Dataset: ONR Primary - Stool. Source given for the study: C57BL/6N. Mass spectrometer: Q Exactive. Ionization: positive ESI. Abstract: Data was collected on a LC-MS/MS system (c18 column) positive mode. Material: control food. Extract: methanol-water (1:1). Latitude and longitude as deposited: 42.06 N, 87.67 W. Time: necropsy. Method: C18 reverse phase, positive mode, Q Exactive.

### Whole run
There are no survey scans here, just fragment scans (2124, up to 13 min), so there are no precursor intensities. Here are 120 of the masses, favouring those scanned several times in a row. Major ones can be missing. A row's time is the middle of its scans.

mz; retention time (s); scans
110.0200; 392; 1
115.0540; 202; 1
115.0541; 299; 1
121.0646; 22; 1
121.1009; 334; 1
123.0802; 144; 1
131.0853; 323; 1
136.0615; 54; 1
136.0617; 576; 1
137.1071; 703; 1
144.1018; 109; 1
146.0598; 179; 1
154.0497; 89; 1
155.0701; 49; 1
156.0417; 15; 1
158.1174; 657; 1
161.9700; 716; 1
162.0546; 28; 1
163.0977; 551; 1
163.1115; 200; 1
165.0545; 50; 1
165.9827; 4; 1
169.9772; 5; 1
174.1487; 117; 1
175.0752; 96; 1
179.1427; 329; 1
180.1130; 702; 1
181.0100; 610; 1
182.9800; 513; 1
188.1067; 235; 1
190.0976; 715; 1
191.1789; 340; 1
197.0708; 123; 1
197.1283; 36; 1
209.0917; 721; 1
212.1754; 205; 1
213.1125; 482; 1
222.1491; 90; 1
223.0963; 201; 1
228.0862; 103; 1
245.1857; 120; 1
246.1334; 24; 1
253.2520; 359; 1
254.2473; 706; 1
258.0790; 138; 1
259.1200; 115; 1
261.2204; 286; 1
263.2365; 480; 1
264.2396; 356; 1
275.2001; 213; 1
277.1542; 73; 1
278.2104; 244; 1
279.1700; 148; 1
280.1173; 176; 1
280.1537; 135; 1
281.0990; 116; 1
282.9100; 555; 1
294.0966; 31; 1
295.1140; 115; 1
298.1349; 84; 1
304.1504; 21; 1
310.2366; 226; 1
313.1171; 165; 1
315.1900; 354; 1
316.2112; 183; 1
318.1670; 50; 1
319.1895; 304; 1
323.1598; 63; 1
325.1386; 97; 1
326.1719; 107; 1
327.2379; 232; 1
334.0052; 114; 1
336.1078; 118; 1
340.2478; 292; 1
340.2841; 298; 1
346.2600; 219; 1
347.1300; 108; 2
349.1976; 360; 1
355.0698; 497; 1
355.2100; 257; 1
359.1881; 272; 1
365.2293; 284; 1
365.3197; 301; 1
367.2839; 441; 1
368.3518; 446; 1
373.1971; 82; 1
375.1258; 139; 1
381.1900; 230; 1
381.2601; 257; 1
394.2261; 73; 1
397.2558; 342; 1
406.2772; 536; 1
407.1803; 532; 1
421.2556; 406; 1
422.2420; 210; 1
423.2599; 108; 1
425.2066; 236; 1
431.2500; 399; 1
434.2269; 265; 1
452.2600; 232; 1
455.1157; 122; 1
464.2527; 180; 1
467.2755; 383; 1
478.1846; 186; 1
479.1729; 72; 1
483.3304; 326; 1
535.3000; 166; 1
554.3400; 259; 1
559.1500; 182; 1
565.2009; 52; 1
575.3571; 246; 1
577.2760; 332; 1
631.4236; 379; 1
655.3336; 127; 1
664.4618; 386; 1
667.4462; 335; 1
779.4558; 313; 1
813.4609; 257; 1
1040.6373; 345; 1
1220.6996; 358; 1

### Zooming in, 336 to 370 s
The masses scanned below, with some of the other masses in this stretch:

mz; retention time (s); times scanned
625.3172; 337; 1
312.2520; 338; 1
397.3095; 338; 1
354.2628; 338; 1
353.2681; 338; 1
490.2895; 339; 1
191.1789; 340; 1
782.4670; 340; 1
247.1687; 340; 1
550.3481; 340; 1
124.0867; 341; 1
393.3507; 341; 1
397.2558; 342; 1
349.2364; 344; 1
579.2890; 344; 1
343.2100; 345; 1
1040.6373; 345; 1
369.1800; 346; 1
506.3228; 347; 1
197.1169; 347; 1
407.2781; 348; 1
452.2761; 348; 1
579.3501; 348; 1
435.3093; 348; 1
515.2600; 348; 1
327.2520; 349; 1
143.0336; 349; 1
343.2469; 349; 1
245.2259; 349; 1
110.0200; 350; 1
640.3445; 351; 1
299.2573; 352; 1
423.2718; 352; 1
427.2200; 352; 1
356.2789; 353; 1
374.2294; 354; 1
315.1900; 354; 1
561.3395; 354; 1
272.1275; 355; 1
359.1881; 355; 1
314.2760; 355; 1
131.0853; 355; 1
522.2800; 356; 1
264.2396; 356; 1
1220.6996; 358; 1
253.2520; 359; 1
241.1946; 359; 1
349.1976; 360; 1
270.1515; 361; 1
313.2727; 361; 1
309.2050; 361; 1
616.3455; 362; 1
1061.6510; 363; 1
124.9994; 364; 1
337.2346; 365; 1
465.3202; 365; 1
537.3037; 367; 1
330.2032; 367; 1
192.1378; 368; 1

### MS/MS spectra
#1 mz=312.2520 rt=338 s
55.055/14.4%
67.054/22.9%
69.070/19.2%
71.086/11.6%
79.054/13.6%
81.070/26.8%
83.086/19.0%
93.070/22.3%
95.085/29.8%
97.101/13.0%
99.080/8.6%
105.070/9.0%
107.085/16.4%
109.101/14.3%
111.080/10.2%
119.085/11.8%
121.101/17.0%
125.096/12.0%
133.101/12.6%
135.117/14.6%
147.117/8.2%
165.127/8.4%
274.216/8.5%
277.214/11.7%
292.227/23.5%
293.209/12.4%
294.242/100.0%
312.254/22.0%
C18H34NO3+; most likely C18H33NO3 as [M+H]+. No structure assigned.
Peak formulas, by exact mass: 55.055: C4H7+; 67.054: C5H7+; 69.070: C5H9+; 71.086: C5H11+; 79.054: C6H7+; 81.070: C6H9+; 83.086: C6H11+; 93.070: C7H9+; 95.085: C7H11+; 97.101: C7H13+; 99.080: C6H11O+; 105.070: C8H9+; 107.085: C8H11+; 109.101: C8H13+; 111.080: C7H11O+; 119.085: C9H11+; 121.101: C9H13+; 125.096: C8H13O+; 133.101: C10H13+; 135.117: C10H15+; 147.117: C11H15+; 165.127: C11H17O+; 294.242: C18H32NO2+; 312.254: C18H34NO3+ (precursor)

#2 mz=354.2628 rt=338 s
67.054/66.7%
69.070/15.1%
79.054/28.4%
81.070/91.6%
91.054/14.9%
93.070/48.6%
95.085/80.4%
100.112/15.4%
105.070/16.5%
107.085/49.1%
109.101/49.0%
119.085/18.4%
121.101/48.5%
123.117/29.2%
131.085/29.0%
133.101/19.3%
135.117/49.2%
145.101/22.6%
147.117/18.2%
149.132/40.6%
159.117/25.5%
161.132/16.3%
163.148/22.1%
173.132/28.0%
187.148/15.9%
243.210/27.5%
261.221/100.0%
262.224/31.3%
C20H36NO4+; most likely C20H32O4 as [M+NH4]+. No structure assigned.
Peak formulas, by exact mass: 67.054: C5H7+; 69.070: C5H9+; 79.054: C6H7+; 81.070: C6H9+; 91.054: C7H7+; 93.070: C7H9+; 95.085: C7H11+; 105.070: C8H9+; 107.085: C8H11+; 109.101: C8H13+; 119.085: C9H11+; 121.101: C9H13+; 123.117: C9H15+; 131.085: C10H11+; 133.101: C10H13+; 135.117: C10H15+; 145.101: C11H13+; 147.117: C11H15+; 149.132: C11H17+; 159.117: C12H15+; 161.132: C12H17+; 163.148: C12H19+; 173.132: C13H17+; 187.148: C14H19+; 243.210: C18H27+; 261.221: C18H29O+

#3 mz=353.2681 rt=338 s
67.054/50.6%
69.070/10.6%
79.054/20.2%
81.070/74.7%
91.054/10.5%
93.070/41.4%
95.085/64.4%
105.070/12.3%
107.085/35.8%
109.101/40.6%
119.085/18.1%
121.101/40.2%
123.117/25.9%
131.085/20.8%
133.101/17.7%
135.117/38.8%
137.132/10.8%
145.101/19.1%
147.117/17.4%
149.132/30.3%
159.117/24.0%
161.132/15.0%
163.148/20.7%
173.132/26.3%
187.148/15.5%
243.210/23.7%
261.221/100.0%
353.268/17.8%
Composition C21H37O4+; not identified further.
Peak formulas, by exact mass: 67.054: C5H7+; 69.070: C5H9+; 79.054: C6H7+; 81.070: C6H9+; 91.054: C7H7+; 93.070: C7H9+; 95.085: C7H11+; 105.070: C8H9+; 107.085: C8H11+; 109.101: C8H13+; 119.085: C9H11+; 121.101: C9H13+; 123.117: C9H15+; 131.085: C10H11+; 133.101: C10H13+; 135.117: C10H15+; 137.132: C10H17+; 145.101: C11H13+; 147.117: C11H15+; 149.132: C11H17+; 159.117: C12H15+; 161.132: C12H17+; 163.148: C12H19+; 173.132: C13H17+; 187.148: C14H19+; 243.210: C18H27+; 261.221: C18H29O+; 353.268: C21H37O4+ (precursor)

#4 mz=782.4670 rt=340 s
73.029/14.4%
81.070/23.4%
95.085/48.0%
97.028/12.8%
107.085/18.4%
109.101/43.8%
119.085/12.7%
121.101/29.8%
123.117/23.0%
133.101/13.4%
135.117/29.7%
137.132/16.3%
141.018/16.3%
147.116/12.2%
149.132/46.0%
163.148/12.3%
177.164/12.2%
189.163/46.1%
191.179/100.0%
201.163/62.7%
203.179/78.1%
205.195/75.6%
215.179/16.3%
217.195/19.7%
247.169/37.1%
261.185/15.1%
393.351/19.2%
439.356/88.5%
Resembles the [M+NH4]+ spectrum of Zingibroside R1 (CC1(C)CCC2(C(=O)O)CCC3(C)C(=CCC4C5(C)CCC(OC6OC(C(=O)O)C(O)C(O)C6OC6OC(CO)C(O)C(O)C6O)C(C)(C)C5CCC43C)C2C1, m/z 812.4791); the precursor differs by -CH2O. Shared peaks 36, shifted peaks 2. Ion C41H68NO13+, neutral C41H64O13. The link is tentative.
Peak formulas, by exact mass: 81.070: C6H9+; 95.085: C7H11+; 97.028: C5H5O2+; 107.085: C8H11+; 109.101: C8H13+; 119.085: C9H11+; 121.101: C9H13+; 123.117: C9H15+; 133.101: C10H13+; 135.117: C10H15+; 137.132: C10H17+; 141.018: C6H5O4+; 147.116: C11H15+; 149.132: C11H17+; 163.148: C12H19+; 177.164: C13H21+; 189.163: C14H21+; 191.179: C14H23+; 201.163: C15H21+; 203.179: C15H23+; 205.195: C15H25+; 215.179: C16H23+; 217.195: C16H25+; 247.169: C16H23O2+; 261.185: C17H25O2+; 393.351: C29H45+; 439.356: C30H47O2+

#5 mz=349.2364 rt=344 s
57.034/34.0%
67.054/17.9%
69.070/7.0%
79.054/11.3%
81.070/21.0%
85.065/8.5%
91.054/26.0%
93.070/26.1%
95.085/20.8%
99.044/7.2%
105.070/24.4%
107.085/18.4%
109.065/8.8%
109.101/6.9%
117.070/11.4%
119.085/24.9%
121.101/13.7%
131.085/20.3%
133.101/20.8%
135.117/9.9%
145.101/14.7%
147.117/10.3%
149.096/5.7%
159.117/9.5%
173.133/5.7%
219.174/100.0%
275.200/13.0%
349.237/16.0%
Composition C21H33O4+; not identified further.
Peak formulas, by exact mass: 57.034: C3H5O+; 67.054: C5H7+; 69.070: C5H9+; 79.054: C6H7+; 81.070: C6H9+; 85.065: C5H9O+; 91.054: C7H7+; 93.070: C7H9+; 95.085: C7H11+; 99.044: C5H7O2+; 105.070: C8H9+; 107.085: C8H11+; 109.065: C7H9O+; 109.101: C8H13+; 117.070: C9H9+; 119.085: C9H11+; 121.101: C9H13+; 131.085: C10H11+; 133.101: C10H13+; 135.117: C10H15+; 145.101: C11H13+; 147.117: C11H15+; 149.096: C10H13O+; 159.117: C12H15+; 173.133: C13H17+; 219.174: C15H23O+; 275.200: C18H27O2+; 349.237: C21H33O4+ (precursor)

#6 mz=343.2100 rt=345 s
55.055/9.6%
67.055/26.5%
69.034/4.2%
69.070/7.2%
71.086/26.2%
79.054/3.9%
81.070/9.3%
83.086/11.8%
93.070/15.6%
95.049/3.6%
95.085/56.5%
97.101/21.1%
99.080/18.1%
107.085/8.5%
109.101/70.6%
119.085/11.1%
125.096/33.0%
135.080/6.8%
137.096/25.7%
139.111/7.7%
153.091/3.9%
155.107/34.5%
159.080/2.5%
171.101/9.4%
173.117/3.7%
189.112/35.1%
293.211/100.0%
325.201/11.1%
C18H31O6+; most likely C18H30O6 as [M+H]+. No structure assigned.
Peak formulas, by exact mass: 55.055: C4H7+; 67.055: C5H7+; 69.034: C4H5O+; 69.070: C5H9+; 71.086: C5H11+; 81.070: C6H9+; 83.086: C6H11+; 93.070: C7H9+; 95.085: C7H11+; 97.101: C7H13+; 99.080: C6H11O+; 107.085: C8H11+; 109.101: C8H13+; 119.085: C9H11+; 125.096: C8H13O+; 135.080: C9H11O+; 137.096: C9H13O+; 139.111: C9H15O+; 155.107: C9H15O2+; 171.101: C9H15O3+; 189.112: C9H17O4+; 325.201: C18H29O5+

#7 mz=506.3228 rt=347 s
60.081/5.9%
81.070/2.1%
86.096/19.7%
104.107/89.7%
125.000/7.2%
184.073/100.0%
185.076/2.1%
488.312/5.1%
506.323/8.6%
lysophosphatidylcholine; LPC 17:2; C25H48NO7P; [M+H]+.
Peak formulas, by exact mass: 60.081: C3H10N+; 86.096: C5H12N+; 104.107: C5H14NO+; 125.000: C2H6O4P+; 184.073: C5H15NO4P+; 488.312: C25H47NO6P+; 506.323: C25H49NO7P+ (precursor)

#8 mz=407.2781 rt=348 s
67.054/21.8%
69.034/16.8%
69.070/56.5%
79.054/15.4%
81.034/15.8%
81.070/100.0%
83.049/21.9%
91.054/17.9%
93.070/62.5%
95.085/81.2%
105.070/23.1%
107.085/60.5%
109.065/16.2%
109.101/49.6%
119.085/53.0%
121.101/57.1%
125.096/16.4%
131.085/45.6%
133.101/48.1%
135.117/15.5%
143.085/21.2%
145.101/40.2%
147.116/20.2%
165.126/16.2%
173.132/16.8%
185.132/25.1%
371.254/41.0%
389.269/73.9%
Precursor ion composition C24H39O5+; no structure assigned.
Peak formulas, by exact mass: 67.054: C5H7+; 69.034: C4H5O+; 69.070: C5H9+; 79.054: C6H7+; 81.034: C5H5O+; 81.070: C6H9+; 83.049: C5H7O+; 91.054: C7H7+; 93.070: C7H9+; 95.085: C7H11+; 105.070: C8H9+; 107.085: C8H11+; 109.065: C7H9O+; 109.101: C8H13+; 119.085: C9H11+; 121.101: C9H13+; 125.096: C8H13O+; 131.085: C10H11+; 133.101: C10H13+; 135.117: C10H15+; 143.085: C11H11+; 145.101: C11H13+; 147.116: C11H15+; 165.126: C11H17O+; 173.132: C13H17+; 185.132: C14H17+; 389.269: C24H37O4+

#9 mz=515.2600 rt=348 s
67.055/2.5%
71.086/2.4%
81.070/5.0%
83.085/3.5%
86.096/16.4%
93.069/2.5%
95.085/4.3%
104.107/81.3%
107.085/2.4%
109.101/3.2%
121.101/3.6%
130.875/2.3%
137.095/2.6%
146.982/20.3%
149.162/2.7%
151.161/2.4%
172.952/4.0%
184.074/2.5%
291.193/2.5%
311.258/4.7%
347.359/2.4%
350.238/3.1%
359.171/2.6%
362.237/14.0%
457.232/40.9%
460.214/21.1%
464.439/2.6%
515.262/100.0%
Low-mass fragments fit 104.107 C5H14NO+, 95.085 C7H11+, 86.096 C5H12N+, 81.070 C6H9+. Formula: undetermined. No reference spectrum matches.

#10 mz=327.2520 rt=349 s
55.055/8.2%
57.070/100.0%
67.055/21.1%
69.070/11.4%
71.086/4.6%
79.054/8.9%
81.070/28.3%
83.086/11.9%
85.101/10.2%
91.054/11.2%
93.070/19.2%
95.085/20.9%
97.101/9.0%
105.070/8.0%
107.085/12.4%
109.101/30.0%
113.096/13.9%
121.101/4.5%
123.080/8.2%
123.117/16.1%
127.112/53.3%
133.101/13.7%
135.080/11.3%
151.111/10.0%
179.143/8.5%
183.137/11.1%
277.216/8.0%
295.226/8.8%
Level 3: related to FA 18:2;O, with +CH2O (+30.0106 Da). 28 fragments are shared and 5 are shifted. So [M+H]+ of C19H34O4. Treat the relationship as a lead only.
Peak formulas, by exact mass: 55.055: C4H7+; 57.070: C4H9+; 67.055: C5H7+; 69.070: C5H9+; 71.086: C5H11+; 79.054: C6H7+; 81.070: C6H9+; 83.086: C6H11+; 85.101: C6H13+; 91.054: C7H7+; 93.070: C7H9+; 95.085: C7H11+; 97.101: C7H13+; 105.070: C8H9+; 107.085: C8H11+; 109.101: C8H13+; 113.096: C7H13O+; 121.101: C9H13+; 123.080: C8H11O+; 123.117: C9H15+; 127.112: C8H15O+; 133.101: C10H13+; 135.080: C9H11O+; 151.111: C10H15O+; 179.143: C12H19O+; 183.137: C11H19O2+

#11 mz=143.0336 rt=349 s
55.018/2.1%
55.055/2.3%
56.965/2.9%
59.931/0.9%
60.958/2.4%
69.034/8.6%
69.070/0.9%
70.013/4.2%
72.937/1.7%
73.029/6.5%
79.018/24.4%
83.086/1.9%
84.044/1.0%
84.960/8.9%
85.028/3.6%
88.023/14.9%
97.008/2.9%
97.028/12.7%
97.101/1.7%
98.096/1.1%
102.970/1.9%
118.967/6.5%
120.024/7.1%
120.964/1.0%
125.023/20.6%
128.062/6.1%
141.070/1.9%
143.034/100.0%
Composition C6H7O4+; not identified further.
Peak formulas, by exact mass: 55.018: C3H3O+; 55.055: C4H7+; 69.034: C4H5O+; 73.029: C3H5O2+; 79.018: C5H3O+; 85.028: C4H5O2+; 97.028: C5H5O2+; 125.023: C6H5O3+; 143.034: C6H7O4+ (precursor)
Ranked candidates for C6H6O4 [M+H]+: O=c1cc(O)oc(CO)c1, p=4%; O=c1ccoc(CO)c1O, p=4%; 3-hydroxy-5-(hydroxymethyl)pyran-4-one, O=c1c(O)cocc1CO, p=3%; not listed, p=89%

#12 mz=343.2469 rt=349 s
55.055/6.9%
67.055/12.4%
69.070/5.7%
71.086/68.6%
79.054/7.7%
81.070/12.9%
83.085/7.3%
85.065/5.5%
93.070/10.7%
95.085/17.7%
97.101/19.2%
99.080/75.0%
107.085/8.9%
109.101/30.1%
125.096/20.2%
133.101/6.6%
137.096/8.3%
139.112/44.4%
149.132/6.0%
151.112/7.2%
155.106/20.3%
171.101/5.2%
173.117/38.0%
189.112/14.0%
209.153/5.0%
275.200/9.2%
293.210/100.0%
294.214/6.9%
Tentatively the lipid FA 18:2;O3 methyl ester (C19H34O5, [M+H]+).
Peak formulas, by exact mass: 55.055: C4H7+; 67.055: C5H7+; 69.070: C5H9+; 71.086: C5H11+; 79.054: C6H7+; 81.070: C6H9+; 83.085: C6H11+; 85.065: C5H9O+; 93.070: C7H9+; 95.085: C7H11+; 97.101: C7H13+; 99.080: C6H11O+; 107.085: C8H11+; 109.101: C8H13+; 125.096: C8H13O+; 133.101: C10H13+; 137.096: C9H13O+; 139.112: C9H15O+; 149.132: C11H17+; 151.112: C10H15O+; 155.106: C9H15O2+; 171.101: C9H15O3+; 173.117: C9H17O3+; 189.112: C9H17O4+; 209.153: C13H21O2+; 275.200: C18H27O2+; 293.210: C18H29O3+

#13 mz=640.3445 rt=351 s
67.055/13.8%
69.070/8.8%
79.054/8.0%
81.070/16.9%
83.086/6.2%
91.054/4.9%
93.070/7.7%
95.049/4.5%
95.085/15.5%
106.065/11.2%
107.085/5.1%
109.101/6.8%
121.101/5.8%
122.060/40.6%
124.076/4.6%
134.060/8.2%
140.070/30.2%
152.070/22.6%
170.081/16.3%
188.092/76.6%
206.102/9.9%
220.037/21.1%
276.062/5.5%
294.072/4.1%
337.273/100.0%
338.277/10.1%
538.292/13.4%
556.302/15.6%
C29H55NO12P+; most likely C29H54NO12P as [M+H]+. No structure assigned.
Peak formulas, by exact mass: 67.055: C5H7+; 69.070: C5H9+; 79.054: C6H7+; 81.070: C6H9+; 83.086: C6H11+; 91.054: C7H7+; 93.070: C7H9+; 95.049: C6H7O+; 95.085: C7H11+; 106.065: C7H8N+; 107.085: C8H11+; 109.101: C8H13+; 121.101: C9H13+; 122.060: C7H8NO+; 124.076: C7H10NO+; 134.060: C8H8NO+; 140.070: C7H10NO2+; 152.070: C8H10NO2+; 170.081: C8H12NO3+; 188.092: C8H14NO4+; 206.102: C8H16NO5+; 220.037: C7H11NO5P+; 276.062: C10H15NO6P+; 294.072: C10H17NO7P+; 337.273: C21H37O3+; 538.292: C28H45NO7P+; 556.302: C28H47NO8P+
Ranked candidates for C29H54NO12P [M+H]+: CCCCCC=CCC=CCCCCCCCC(=O)OCC(O)COP(=O)(O)OCCNCC1(O)OCC(O)C(O)C1O, p=39%; CCCCCC=CCC=CCCCCCCCC(=O)OC(CO)COP(=O)(O)OCCNCC1(O)OCC(O)C(O)C1O, p=27%; Hexosyl LPE 18:2, CCCCCC=CCC=CCCCCCCCC(=O)OC(CO)COP(=O)(O)OCCNC1OC(CO)C(O)C(O)C1O, p=6%; not listed, p=28%

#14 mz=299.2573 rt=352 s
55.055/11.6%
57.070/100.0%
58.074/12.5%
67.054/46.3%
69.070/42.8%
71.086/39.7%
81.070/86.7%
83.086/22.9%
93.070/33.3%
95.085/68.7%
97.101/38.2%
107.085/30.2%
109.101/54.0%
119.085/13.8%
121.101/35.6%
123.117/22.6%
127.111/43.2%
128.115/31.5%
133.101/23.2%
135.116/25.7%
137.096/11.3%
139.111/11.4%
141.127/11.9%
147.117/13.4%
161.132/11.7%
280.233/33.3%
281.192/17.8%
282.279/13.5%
Level 3: related to FA 18:2;O, with +H2 (+2.0157 Da). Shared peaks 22, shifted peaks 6. So [M+H]+ of C18H34O3. The scaffold is a hypothesis.
Peak formulas, by exact mass: 55.055: C4H7+; 57.070: C4H9+; 67.054: C5H7+; 69.070: C5H9+; 71.086: C5H11+; 81.070: C6H9+; 83.086: C6H11+; 93.070: C7H9+; 95.085: C7H11+; 97.101: C7H13+; 107.085: C8H11+; 109.101: C8H13+; 119.085: C9H11+; 121.101: C9H13+; 123.117: C9H15+; 127.111: C8H15O+; 133.101: C10H13+; 135.116: C10H15+; 137.096: C9H13O+; 139.111: C9H15O+; 141.127: C9H17O+; 147.117: C11H15+; 161.132: C12H17+

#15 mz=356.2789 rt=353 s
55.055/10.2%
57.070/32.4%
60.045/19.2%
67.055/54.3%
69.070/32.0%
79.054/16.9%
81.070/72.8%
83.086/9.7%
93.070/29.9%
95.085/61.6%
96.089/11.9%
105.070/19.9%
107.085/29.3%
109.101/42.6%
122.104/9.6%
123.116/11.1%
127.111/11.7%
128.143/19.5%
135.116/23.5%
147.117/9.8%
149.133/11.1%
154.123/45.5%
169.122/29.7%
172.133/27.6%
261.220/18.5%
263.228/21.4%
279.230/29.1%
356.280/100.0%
Composition C20H38NO4+; not identified further.
Peak formulas, by exact mass: 55.055: C4H7+; 57.070: C4H9+; 67.055: C5H7+; 69.070: C5H9+; 79.054: C6H7+; 81.070: C6H9+; 83.086: C6H11+; 93.070: C7H9+; 95.085: C7H11+; 105.070: C8H9+; 107.085: C8H11+; 109.101: C8H13+; 123.116: C9H15+; 127.111: C8H15O+; 135.116: C10H15+; 147.117: C11H15+; 149.133: C11H17+; 154.123: C9H16NO+; 169.122: C10H17O2+; 172.133: C9H18NO2+; 261.220: C18H29O+; 279.230: C18H31O2+; 356.280: C20H38NO4+ (precursor)

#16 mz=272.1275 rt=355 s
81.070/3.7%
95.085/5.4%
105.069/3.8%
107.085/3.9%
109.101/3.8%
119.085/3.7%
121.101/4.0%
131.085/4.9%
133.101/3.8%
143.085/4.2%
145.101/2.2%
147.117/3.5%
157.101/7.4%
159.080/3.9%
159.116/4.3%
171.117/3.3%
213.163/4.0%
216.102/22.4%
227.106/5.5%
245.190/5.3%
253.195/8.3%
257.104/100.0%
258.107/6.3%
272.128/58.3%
C16H18NO3+; most likely C16H17NO3 as [M+H]+. No structure assigned.
Peak formulas, by exact mass: 95.085: C7H11+; 121.101: C9H13+; 131.085: C10H11+; 143.085: C11H11+; 157.101: C12H13+; 159.116: C12H15+; 216.102: C13H14NO2+; 227.106: C15H15O2+; 257.104: C15H15NO3+•; 272.128: C16H18NO3+ (precursor)

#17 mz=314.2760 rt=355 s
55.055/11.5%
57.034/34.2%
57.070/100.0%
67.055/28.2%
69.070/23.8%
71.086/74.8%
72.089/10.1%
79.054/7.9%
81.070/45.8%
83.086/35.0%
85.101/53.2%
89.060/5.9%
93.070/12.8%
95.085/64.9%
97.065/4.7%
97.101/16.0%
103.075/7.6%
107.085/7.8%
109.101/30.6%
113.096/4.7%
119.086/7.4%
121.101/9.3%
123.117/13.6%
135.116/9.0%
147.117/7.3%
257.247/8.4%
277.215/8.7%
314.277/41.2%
Low-mass fragments fit 109.101 C8H13+, 107.085 C8H11+, 103.075 C5H11O2+, 97.101 C7H13+, 95.085 C7H11+, 93.070 C7H9+, 89.060 C4H9O2+, 85.101 C6H13+, 83.086 C6H11+, 81.070 C6H9+, 79.054 C6H7+, 71.086 C5H11+, 69.070 C5H9+, 67.055 C5H7+, 57.070 C4H9+, 57.034 C3H5O+, 55.055 C4H7+. Formula: undetermined. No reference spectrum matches.

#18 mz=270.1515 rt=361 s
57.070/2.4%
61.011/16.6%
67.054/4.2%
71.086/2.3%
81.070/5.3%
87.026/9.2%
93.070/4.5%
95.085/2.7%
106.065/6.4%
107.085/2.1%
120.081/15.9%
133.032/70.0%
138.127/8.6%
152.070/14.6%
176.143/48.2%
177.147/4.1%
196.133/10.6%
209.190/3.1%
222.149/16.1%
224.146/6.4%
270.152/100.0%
C14H24NO2S+; most likely C14H23NO2S as [M+H]+. No structure assigned. Likely class: Carboxylic acids and derivatives.
Peak formulas, by exact mass: 61.011: C2H5S+; 67.054: C5H7+; 81.070: C6H9+; 87.026: C4H7S+; 93.070: C7H9+; 106.065: C7H8N+; 120.081: C8H10N+; 133.032: C5H9O2S+; 138.127: C9H16N+; 152.070: C8H10NO2+; 176.143: C12H18N+; 196.133: C11H18NO2+; 222.149: C13H20NO2+; 224.146: C13H22NS+; 270.152: C14H24NO2S+ (precursor)

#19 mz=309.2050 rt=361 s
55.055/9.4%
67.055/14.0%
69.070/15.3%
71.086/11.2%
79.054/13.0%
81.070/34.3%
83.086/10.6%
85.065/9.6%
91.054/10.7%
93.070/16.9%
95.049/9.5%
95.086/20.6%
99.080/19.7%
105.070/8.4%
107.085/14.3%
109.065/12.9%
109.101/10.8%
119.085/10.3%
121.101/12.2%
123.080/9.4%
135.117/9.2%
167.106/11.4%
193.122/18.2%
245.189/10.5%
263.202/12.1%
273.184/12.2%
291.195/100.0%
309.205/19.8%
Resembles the [M+H-2H2O]+ spectrum of FA 18:2;O3 (m/z 293.2111); the precursor differs by +O. 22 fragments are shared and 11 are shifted. Ion formula C18H29O4+. Reads as an extra oxygen (hydroxylated or oxidized form). The scaffold is a hypothesis.
Peak formulas, by exact mass: 55.055: C4H7+; 67.055: C5H7+; 69.070: C5H9+; 79.054: C6H7+; 81.070: C6H9+; 83.086: C6H11+; 85.065: C5H9O+; 91.054: C7H7+; 93.070: C7H9+; 95.049: C6H7O+; 95.086: C7H11+; 99.080: C6H11O+; 105.070: C8H9+; 107.085: C8H11+; 109.065: C7H9O+; 109.101: C8H13+; 119.085: C9H11+; 121.101: C9H13+; 123.080: C8H11O+; 135.117: C10H15+; 167.106: C10H15O2+; 245.189: C17H25O+; 273.184: C18H25O2+; 291.195: C18H27O3+; 309.205: C18H29O4+ (precursor)

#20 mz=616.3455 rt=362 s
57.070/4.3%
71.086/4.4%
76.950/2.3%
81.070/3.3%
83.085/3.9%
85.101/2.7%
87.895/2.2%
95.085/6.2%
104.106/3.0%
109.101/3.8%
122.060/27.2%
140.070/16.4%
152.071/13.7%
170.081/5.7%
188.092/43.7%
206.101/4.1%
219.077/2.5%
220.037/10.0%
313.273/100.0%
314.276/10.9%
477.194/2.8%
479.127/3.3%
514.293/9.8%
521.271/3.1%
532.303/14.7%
C27H55NO12P+; most likely C27H54NO12P as [M+H]+. No structure assigned. Likely class: Glycerophospholipids.
Peak formulas, by exact mass: 57.070: C4H9+; 71.086: C5H11+; 95.085: C7H11+; 122.060: C7H8NO+; 140.070: C7H10NO2+; 152.071: C8H10NO2+; 170.081: C8H12NO3+; 188.092: C8H14NO4+; 220.037: C7H11NO5P+; 313.273: C19H37O3+; 514.293: C26H45NO7P+; 532.303: C26H47NO8P+
Ranked candidates for C27H54NO12P [M+H]+: CCCCCCCCCCCCCCCC(=O)OCC(O)COP(=O)(O)OCCNCC1(O)OCC(O)C(O)C1O, p=24%; CCCCCCCCCCCCCCCC(=O)OC(CO)COP(=O)(O)OCCNCC1(O)OCC(O)C(O)C1O, p=9%; not listed, p=67%

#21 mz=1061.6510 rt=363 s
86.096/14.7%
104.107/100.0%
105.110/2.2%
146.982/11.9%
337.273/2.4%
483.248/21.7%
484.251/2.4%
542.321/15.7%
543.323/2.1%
Composition C52H100N2NaO14P2+; not identified further. Likely class: Glycerophospholipids.
Peak formulas, by exact mass: 86.096: C5H12N+; 104.107: C5H14NO+; 146.982: C2H5NaO4P+

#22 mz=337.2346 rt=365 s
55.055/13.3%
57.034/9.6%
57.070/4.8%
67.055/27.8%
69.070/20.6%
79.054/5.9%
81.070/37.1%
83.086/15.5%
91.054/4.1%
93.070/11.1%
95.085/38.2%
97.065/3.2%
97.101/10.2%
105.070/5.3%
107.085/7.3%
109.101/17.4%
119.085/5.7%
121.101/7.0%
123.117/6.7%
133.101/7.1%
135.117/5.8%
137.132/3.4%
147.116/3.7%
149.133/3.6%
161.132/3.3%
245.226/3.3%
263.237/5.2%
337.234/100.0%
Best ion formula, uncertain: C18H34NaO4+.
Peak formulas, by exact mass: 55.055: C4H7+; 57.034: C3H5O+; 57.070: C4H9+; 67.055: C5H7+; 69.070: C5H9+; 79.054: C6H7+; 81.070: C6H9+; 83.086: C6H11+; 91.054: C7H7+; 93.070: C7H9+; 95.085: C7H11+; 97.065: C6H9O+; 97.101: C7H13+; 105.070: C8H9+; 107.085: C8H11+; 109.101: C8H13+; 119.085: C9H11+; 121.101: C9H13+; 123.117: C9H15+; 133.101: C10H13+; 135.117: C10H15+; 137.132: C10H17+; 147.116: C11H15+; 149.133: C11H17+; 161.132: C12H17+; 245.226: C18H29+; 263.237: C18H31O+; 337.234: C18H34NaO4+ (precursor)

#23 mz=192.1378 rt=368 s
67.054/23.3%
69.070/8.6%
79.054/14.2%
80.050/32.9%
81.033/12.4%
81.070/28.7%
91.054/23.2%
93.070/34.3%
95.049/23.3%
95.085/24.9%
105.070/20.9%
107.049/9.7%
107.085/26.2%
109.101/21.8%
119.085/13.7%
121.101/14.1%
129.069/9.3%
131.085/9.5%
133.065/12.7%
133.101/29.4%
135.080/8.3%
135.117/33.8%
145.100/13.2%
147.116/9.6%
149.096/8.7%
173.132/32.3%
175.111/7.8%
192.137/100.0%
Composition C12H18NO+; not identified further.
Peak formulas, by exact mass: 67.054: C5H7+; 69.070: C5H9+; 79.054: C6H7+; 80.050: C5H6N+; 81.033: C5H5O+; 81.070: C6H9+; 91.054: C7H7+; 93.070: C7H9+; 95.049: C6H7O+; 95.085: C7H11+; 105.070: C8H9+; 107.049: C7H7O+; 107.085: C8H11+; 109.101: C8H13+; 119.085: C9H11+; 121.101: C9H13+; 129.069: C10H9+; 131.085: C10H11+; 133.065: C9H9O+; 133.101: C10H13+; 135.080: C9H11O+; 135.117: C10H15+; 145.100: C11H13+; 147.116: C11H15+; 149.096: C10H13O+; 175.111: C12H15O+; 192.137: C12H18NO+ (precursor)

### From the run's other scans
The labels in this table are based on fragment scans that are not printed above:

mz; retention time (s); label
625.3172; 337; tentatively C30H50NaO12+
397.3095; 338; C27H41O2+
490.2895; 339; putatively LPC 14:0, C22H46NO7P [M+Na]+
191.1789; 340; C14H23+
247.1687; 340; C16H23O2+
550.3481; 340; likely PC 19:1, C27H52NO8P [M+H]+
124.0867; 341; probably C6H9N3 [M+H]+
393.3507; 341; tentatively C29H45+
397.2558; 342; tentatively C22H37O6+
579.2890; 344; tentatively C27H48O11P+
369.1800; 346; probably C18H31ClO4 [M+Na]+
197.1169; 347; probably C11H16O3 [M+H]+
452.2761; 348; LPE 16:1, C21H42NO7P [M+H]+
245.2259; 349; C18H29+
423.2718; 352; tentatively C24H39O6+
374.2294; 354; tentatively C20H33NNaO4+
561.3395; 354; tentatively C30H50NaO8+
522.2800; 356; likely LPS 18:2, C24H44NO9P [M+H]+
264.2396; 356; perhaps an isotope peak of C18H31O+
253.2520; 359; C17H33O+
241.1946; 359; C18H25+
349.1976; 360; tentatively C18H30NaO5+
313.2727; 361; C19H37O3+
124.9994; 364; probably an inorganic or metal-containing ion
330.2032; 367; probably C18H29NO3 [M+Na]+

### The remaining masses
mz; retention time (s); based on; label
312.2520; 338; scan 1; probably C18H33NO3 [M+H]+
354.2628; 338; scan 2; probably C20H32O4 [M+NH4]+
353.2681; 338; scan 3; C21H37O4+
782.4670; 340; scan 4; probably C41H64O13 [M+NH4]+
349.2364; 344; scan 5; C21H33O4+
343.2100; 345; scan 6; probably C18H30O6 [M+H]+
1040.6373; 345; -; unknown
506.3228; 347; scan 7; LPC 17:2, C25H48NO7P [M+H]+
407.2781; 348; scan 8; C24H39O5+
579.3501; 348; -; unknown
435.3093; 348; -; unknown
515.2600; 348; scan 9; unknown
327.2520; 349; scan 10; probably C19H34O4 [M+H]+
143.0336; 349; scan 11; C6H7O4+
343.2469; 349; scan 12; tentatively FA 18:2;O3 methyl ester, C19H34O5 [M+H]+
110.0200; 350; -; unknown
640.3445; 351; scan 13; probably C29H54NO12P [M+H]+
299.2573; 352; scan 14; probably C18H34O3 [M+H]+
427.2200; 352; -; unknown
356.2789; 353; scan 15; C20H38NO4+
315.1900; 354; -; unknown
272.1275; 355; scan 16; probably C16H17NO3 [M+H]+
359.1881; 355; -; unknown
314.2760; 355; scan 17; unknown
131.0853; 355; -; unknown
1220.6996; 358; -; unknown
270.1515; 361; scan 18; probably C14H23NO2S [M+H]+
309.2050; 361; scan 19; C18H29O4+
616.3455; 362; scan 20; probably C27H54NO12P [M+H]+
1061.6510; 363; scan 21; C52H100N2NaO14P2+
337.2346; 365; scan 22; tentatively C18H34NaO4+
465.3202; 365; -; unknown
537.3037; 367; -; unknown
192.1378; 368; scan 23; C12H18NO+